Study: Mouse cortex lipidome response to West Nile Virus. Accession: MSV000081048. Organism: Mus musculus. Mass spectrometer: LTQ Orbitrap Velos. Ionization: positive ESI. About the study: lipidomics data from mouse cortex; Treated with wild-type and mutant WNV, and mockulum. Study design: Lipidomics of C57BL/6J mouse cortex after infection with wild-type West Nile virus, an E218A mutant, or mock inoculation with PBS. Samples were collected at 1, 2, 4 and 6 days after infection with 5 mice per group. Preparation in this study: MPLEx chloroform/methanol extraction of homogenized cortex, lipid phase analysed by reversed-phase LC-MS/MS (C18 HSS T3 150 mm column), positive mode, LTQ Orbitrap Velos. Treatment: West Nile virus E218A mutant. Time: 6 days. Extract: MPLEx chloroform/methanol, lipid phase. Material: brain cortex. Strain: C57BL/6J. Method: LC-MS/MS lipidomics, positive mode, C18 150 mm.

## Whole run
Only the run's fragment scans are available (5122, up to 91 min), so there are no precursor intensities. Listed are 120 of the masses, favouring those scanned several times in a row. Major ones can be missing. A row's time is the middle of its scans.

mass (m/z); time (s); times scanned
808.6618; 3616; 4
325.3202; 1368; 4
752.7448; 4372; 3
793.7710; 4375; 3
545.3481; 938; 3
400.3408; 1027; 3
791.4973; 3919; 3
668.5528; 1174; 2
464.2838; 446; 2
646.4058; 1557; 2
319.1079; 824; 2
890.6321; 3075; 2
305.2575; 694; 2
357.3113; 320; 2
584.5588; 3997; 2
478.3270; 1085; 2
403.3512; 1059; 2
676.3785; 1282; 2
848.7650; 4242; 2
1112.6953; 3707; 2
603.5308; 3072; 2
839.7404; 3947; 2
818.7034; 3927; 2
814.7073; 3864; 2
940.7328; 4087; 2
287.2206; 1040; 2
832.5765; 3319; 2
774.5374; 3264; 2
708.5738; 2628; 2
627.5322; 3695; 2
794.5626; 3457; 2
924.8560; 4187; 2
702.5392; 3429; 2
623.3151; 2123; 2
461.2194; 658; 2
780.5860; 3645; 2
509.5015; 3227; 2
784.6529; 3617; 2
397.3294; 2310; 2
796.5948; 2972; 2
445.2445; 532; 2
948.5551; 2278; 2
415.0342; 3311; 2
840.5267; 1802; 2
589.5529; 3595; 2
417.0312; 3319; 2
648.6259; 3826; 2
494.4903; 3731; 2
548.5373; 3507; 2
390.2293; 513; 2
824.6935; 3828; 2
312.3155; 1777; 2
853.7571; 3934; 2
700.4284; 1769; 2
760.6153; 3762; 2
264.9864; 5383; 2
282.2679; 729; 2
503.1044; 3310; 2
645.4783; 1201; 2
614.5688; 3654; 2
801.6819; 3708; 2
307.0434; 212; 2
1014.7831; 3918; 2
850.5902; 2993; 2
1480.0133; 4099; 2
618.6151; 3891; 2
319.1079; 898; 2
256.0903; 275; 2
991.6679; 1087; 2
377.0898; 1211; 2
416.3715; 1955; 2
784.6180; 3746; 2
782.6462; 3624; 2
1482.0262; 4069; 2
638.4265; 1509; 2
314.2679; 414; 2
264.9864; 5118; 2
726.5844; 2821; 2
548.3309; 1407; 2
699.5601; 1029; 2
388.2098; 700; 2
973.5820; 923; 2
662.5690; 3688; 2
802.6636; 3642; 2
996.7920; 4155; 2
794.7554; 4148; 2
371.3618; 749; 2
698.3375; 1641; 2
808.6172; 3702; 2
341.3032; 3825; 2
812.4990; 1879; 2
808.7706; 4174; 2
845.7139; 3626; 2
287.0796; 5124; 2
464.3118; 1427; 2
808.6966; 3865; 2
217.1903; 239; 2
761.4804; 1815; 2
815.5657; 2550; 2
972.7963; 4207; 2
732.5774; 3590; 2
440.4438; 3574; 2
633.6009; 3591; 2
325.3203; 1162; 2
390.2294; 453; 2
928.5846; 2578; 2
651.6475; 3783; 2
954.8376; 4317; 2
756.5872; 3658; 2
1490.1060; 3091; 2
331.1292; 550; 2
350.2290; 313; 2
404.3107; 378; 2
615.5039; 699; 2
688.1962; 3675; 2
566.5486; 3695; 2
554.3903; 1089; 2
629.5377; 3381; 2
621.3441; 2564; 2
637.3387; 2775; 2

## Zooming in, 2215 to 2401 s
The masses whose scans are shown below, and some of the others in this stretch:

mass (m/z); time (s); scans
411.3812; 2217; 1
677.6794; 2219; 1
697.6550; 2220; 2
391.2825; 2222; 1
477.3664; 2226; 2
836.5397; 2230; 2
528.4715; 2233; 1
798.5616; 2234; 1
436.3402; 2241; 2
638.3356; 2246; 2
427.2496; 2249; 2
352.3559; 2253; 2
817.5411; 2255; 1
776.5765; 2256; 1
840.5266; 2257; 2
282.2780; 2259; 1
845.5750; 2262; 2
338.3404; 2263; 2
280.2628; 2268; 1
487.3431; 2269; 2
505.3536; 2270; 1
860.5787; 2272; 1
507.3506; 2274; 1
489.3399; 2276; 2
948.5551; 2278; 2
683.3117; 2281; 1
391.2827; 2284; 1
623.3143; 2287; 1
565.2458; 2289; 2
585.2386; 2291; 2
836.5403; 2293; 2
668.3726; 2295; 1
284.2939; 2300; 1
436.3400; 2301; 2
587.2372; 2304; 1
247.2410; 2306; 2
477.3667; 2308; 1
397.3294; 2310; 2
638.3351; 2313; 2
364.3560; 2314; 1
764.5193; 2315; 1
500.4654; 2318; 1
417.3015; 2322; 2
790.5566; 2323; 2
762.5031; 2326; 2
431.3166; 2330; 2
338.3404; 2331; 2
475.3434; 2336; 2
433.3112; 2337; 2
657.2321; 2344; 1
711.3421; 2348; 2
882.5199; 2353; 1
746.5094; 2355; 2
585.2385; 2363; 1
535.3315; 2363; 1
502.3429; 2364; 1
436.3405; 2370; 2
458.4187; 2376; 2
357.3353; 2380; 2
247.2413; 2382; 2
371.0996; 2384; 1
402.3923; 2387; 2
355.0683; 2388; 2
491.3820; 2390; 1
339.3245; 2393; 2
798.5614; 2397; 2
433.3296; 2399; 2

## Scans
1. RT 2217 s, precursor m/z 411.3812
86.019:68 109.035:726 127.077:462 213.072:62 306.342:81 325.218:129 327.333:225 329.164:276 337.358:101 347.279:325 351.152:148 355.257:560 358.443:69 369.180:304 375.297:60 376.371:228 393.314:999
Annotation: Best ion formula, uncertain: C26H51O3+. A better scan would help confirm this. Much of the strong signal is not assigned to this ion.

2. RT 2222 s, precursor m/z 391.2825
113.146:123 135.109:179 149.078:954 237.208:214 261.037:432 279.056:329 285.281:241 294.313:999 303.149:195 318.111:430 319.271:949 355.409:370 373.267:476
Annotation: Best ion formula, uncertain: C24H39O4+. A better scan would help confirm this.

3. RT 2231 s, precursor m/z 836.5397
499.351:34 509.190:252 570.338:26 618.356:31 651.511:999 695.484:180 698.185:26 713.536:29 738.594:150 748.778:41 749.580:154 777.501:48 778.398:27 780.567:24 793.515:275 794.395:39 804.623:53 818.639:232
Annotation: The ion is C46H79NO10P+. Confidence 0.97. Likely class: Glycerophospholipids. A better scan would help confirm this.
Assigned peaks: 509.190 C25H34O9P+ | 651.511 C39H72O5P+

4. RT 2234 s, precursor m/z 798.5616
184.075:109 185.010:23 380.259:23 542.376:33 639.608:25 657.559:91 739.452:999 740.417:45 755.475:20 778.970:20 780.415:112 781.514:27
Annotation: Best ion formula, uncertain: C44H81NO9P+. Much of the strong signal is not assigned to this ion.

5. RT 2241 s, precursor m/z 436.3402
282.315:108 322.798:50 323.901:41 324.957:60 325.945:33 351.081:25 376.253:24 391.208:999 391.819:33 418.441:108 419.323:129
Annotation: Best ion formula, uncertain: C26H46NO4+. A better scan would help confirm this. Much of the strong signal is not assigned to this ion.

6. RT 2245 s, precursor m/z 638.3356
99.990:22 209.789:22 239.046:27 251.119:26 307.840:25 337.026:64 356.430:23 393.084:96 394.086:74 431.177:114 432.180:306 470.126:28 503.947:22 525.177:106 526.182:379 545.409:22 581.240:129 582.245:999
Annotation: Best ion formula, uncertain: C33H54NO7P2+. Another ion of the same compound would help confirm this. Much of the strong signal is not assigned to this ion.

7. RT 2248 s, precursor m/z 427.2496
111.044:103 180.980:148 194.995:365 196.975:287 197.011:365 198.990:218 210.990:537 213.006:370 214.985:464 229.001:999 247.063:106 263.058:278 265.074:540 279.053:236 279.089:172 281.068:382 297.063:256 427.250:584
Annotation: Low-mass fragments fit 111.044 C6H7O2+. Formula: undetermined. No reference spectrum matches.

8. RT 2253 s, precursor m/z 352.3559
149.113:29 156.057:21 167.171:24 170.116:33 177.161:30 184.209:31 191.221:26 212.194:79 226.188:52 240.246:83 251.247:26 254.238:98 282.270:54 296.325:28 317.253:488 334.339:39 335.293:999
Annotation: Best ion formula, uncertain: C23H46NO+. A better scan would help confirm this. Much of the strong signal is not assigned to this ion.

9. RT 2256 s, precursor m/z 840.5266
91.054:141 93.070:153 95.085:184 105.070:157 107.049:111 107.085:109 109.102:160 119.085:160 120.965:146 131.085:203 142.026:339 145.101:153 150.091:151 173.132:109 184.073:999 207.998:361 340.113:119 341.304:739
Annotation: Low-mass fragments fit 173.132 C13H17+, 150.091 C9H12NO+, 145.101 C11H13+, 131.085 C10H11+, 119.085 C9H11+, 109.102 C8H13+, 107.085 C8H11+, 107.049 C7H7O+, 105.070 C8H9+, 95.085 C7H11+, 93.070 C7H9+, 91.054 C7H7+. Formula: undetermined. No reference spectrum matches.

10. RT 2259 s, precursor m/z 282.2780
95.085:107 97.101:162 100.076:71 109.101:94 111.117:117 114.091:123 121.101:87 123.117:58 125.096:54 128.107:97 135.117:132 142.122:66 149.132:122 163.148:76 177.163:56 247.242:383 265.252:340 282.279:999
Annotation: Tentatively the lipid FA 18:1 amide (C18H35NO, [M+H]+). Confidence 0.53.
Assigned peaks: 95.085 C7H11+ | 97.101 C7H13+ | 100.076 C5H10NO+ | 109.101 C8H13+ | 111.117 C8H15+ | 114.091 C6H12NO+ | 121.101 C9H13+ | 123.117 C9H15+ | 125.096 C8H13O+ | 128.107 C7H14NO+ | 135.117 C10H15+ | 142.122 C8H16NO+ | 149.132 C11H17+ | 247.242 C18H31+ loss of H2O + NH3 | 265.252 C18H33O+ loss of NH3 | 282.279 C18H36NO+ (precursor)

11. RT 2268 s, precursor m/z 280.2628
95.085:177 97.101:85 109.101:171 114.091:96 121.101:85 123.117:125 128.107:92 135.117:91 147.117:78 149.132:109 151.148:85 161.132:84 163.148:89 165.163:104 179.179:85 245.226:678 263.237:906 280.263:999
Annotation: Likely the lipid FA 18:2 amide (C18H33NO, [M+H]+). Confidence 0.70.
Assigned peaks: 95.085 C7H11+ | 97.101 C7H13+ | 109.101 C8H13+ | 114.091 C6H12NO+ | 121.101 C9H13+ | 123.117 C9H15+ | 128.107 C7H14NO+ | 135.117 C10H15+ | 147.117 C11H15+ | 149.132 C11H17+ | 151.148 C11H19+ | 163.148 C12H19+ | 165.163 C12H21+ | 179.179 C13H23+ | 245.226 C18H29+ loss of H2O + NH3 | 263.237 C18H31O+ loss of NH3 | 280.263 C18H34NO+ (precursor)

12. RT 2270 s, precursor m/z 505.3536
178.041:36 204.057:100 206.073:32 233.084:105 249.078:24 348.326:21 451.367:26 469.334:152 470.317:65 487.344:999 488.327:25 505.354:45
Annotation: Precursor loses H2O to 487.344, 2 H2O to 469.334. Formula candidates: C30H50ClN2O2+, score 0.21. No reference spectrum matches.

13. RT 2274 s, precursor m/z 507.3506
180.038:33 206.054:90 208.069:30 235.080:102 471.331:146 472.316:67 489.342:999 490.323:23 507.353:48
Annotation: Precursor loses H2O to 489.342, 2 H2O to 471.331. Formula candidates: C25H48N4NaO5+, score 0.09. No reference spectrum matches.

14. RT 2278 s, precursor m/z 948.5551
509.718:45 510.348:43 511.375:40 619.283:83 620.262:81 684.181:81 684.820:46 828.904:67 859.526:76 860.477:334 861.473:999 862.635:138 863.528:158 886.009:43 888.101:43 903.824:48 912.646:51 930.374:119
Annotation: Best ion formula, uncertain: C51H83NO13P+. Another ion of the same compound would help confirm this. Confidence 0.65.
Assigned peaks: 620.262 C31H43NO10P+ | 861.473 C46H72NO12P+•

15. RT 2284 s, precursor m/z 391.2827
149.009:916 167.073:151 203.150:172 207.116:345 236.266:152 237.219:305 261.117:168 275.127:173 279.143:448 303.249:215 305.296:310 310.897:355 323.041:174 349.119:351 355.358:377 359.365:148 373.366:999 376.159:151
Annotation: Best ion formula, uncertain: C24H39O4+. A better scan would help confirm this.

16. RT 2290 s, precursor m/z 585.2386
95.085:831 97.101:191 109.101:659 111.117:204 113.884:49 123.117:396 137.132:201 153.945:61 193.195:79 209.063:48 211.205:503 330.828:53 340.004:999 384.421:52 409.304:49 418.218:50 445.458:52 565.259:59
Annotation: Low-mass fragments fit 137.132 C10H17+, 123.117 C9H15+, 111.117 C8H15+, 109.101 C8H13+, 97.101 C7H13+, 95.085 C7H11+. Formula candidates: C26H41N4O7S2+, score 0.14. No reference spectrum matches.

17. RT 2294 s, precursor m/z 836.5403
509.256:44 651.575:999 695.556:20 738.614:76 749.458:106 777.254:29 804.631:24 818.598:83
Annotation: The ion is C46H79NO10P+. A better scan would help confirm this.

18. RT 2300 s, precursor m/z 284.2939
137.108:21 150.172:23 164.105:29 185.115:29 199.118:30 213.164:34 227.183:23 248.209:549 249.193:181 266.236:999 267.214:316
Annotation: Best ion formula, uncertain: C18H38NO+. Much of the strong signal is not assigned to this ion.

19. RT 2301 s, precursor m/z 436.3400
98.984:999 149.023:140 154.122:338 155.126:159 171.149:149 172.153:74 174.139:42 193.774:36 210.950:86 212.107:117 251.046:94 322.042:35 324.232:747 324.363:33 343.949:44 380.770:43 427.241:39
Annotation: Best ion formula, uncertain: C26H46NO4+. A better scan would help confirm this.

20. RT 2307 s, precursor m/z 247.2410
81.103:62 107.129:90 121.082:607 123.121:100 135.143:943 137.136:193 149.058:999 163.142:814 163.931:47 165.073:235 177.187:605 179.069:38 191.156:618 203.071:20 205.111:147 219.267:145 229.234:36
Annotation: The ion is C18H31+. A better scan would help confirm this. Much of the strong signal is not assigned to this ion.

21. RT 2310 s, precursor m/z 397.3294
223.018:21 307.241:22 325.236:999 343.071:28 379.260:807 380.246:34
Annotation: The ion is C24H45O4+. A better scan would help confirm this. Confidence 0.93.
Assigned peaks: 325.236 C19H33O4+ loss of C5H12

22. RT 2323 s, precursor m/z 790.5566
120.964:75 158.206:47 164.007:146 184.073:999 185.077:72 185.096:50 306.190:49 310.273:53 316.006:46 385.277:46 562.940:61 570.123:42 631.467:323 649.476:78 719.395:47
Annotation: Likely the lipid PC 34:2;O2 (C42H80NO10P, [M+H]+). Confidence 0.71.
Assigned peaks: 184.073 C5H15NO4P+ | 185.096 C13H13O+ | 306.190 C14H28NO6+ | 310.273 C19H36NO2+ | 631.467 C35H68O7P+

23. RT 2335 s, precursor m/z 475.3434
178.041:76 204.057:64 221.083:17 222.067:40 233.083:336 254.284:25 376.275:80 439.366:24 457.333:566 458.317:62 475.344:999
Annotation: Precursor loses NH3 to 458.317, H2O to 457.333. Formula candidates: C29H48ClN2O+, score 0.15. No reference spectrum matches.

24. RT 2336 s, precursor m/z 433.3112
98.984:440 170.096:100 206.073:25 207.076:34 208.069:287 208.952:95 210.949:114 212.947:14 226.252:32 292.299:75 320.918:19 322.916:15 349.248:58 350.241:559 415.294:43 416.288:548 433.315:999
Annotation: Low-mass fragments fit 170.096 C12H12N+. Formula candidates: C22H42N4NaO3+, score 0.16. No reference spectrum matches.

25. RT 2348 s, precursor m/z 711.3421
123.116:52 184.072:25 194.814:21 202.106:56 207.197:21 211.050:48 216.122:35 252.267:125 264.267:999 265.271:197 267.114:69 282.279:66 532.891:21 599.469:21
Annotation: Low-mass fragments fit 123.116 C9H15+. Formula candidates: C36H52N2NaO11+, score 0.09. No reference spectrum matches.

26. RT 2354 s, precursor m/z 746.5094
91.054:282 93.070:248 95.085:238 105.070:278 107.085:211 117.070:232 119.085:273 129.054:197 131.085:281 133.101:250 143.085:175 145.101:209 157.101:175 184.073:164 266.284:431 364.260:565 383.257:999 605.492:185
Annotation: Best ion formula, uncertain: C43H73NO7P+. Confidence 0.68.
Assigned peaks: 91.054 C7H7+ | 93.070 C7H9+ | 95.085 C7H11+ | 105.070 C8H9+ | 107.085 C8H11+ | 117.070 C9H9+ | 119.085 C9H11+ | 129.054 C6H9O3+ | 131.085 C10H11+ | 133.101 C10H13+ | 143.085 C11H11+ | 145.101 C11H13+ | 157.101 C12H13+ | 184.073 C5H15NO4P+ | 266.284 C18H36N+ | 364.260 C18H39NO4P+ | 383.257 C25H35O3+ | 605.492 C41H65O3+

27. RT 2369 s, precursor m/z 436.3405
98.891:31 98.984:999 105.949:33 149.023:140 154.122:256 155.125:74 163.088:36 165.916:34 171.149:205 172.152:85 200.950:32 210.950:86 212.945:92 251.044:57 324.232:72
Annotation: Best ion formula, uncertain: C26H46NO4+. A better scan would help confirm this. Much of the strong signal is not assigned to this ion.

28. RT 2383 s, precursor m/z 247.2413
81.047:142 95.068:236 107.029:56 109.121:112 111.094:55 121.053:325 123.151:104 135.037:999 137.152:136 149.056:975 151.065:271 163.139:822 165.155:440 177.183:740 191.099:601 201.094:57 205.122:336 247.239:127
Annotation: The ion is C18H31+. A better scan would help confirm this. Much of the strong signal is not assigned to this ion.

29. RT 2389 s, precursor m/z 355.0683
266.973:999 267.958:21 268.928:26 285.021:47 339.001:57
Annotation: Reads as inorganic or metal-containing ion. Confidence 0.65.

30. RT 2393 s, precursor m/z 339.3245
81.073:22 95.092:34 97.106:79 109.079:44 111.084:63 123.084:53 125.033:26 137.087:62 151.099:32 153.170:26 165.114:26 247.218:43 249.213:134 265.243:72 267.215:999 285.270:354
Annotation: The ion is C22H43O2+. A better scan would help confirm this. Much of the strong signal is not assigned to this ion.

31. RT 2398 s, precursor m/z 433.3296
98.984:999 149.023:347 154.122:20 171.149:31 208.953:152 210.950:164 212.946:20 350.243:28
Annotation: Best ion formula, uncertain: C27H45O4+. Another ion of the same compound would help confirm this. Much of the strong signal is not assigned to this ion.

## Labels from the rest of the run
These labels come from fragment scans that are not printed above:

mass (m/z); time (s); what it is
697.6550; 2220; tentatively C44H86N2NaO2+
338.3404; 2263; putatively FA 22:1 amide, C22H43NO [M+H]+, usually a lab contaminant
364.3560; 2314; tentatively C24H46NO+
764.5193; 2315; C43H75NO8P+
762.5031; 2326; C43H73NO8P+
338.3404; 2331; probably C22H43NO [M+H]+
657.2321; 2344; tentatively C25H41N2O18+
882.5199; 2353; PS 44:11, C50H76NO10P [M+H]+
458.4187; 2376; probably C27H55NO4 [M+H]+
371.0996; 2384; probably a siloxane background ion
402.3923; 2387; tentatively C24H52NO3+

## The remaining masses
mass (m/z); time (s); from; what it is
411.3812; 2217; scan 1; tentatively C26H51O3+ (the spectrum may be mixed)
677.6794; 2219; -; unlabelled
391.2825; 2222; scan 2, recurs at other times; tentatively C24H39O4+ (perhaps background, or a peak's tail)
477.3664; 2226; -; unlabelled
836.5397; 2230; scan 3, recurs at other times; probably C46H79NO10P+ (perhaps background, or a peak's tail)
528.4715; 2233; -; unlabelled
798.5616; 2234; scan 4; tentatively C44H81NO9P+ (the spectrum may be mixed)
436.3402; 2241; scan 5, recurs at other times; tentatively C26H46NO4+ (the spectrum may be mixed) (perhaps background, or a peak's tail)
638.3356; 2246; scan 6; tentatively C33H54NO7P2+ (the spectrum may be mixed)
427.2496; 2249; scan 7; unlabelled
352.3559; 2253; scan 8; tentatively C23H46NO+ (the spectrum may be mixed)
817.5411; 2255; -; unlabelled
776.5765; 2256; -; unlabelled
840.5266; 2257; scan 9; unlabelled
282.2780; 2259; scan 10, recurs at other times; tentatively FA 18:1 amide, C18H35NO [M+H]+, usually a lab contaminant (perhaps background, or a peak's tail)
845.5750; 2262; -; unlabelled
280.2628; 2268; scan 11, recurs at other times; likely FA 18:2 amide, C18H33NO [M+H]+ (perhaps background, or a peak's tail)
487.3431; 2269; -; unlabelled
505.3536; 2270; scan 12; unlabelled
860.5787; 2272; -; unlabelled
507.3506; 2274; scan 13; unlabelled
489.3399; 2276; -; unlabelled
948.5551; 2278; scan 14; tentatively C51H83NO13P+
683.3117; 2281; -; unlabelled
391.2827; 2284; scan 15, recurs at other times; tentatively C24H39O4+ (perhaps background, or a peak's tail)
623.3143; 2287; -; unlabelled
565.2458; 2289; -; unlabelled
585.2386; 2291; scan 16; unlabelled
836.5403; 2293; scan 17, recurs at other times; probably C46H79NO10P+ (perhaps background, or a peak's tail)
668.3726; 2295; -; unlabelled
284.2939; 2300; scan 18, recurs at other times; tentatively C18H38NO+ (the spectrum may be mixed) (perhaps background, or a peak's tail)
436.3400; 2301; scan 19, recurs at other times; tentatively C26H46NO4+ (perhaps background, or a peak's tail)
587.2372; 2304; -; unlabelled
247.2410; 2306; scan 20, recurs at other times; probably C18H31+ (the spectrum may be mixed) (perhaps background, or a peak's tail)
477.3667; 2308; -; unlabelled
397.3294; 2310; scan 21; probably C24H45O4+
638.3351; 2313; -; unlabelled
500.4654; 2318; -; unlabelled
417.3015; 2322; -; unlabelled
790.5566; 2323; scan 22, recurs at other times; likely PC 34:2;O2, C42H80NO10P [M+H]+ (perhaps background, or a peak's tail)
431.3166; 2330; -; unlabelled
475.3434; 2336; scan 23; unlabelled
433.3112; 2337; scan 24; unlabelled
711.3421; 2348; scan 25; unlabelled
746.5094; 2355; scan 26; tentatively C43H73NO7P+
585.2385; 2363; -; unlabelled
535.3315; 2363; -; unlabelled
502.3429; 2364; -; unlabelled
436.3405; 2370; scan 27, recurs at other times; tentatively C26H46NO4+ (the spectrum may be mixed) (perhaps background, or a peak's tail)
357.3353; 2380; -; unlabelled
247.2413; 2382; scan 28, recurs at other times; probably C18H31+ (the spectrum may be mixed) (perhaps background, or a peak's tail)
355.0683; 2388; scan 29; probably an inorganic or metal-containing ion
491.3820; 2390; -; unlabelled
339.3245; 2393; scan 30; probably C22H43O2+ (the spectrum may be mixed)
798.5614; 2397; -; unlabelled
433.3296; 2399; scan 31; tentatively C27H45O4+ (the spectrum may be mixed)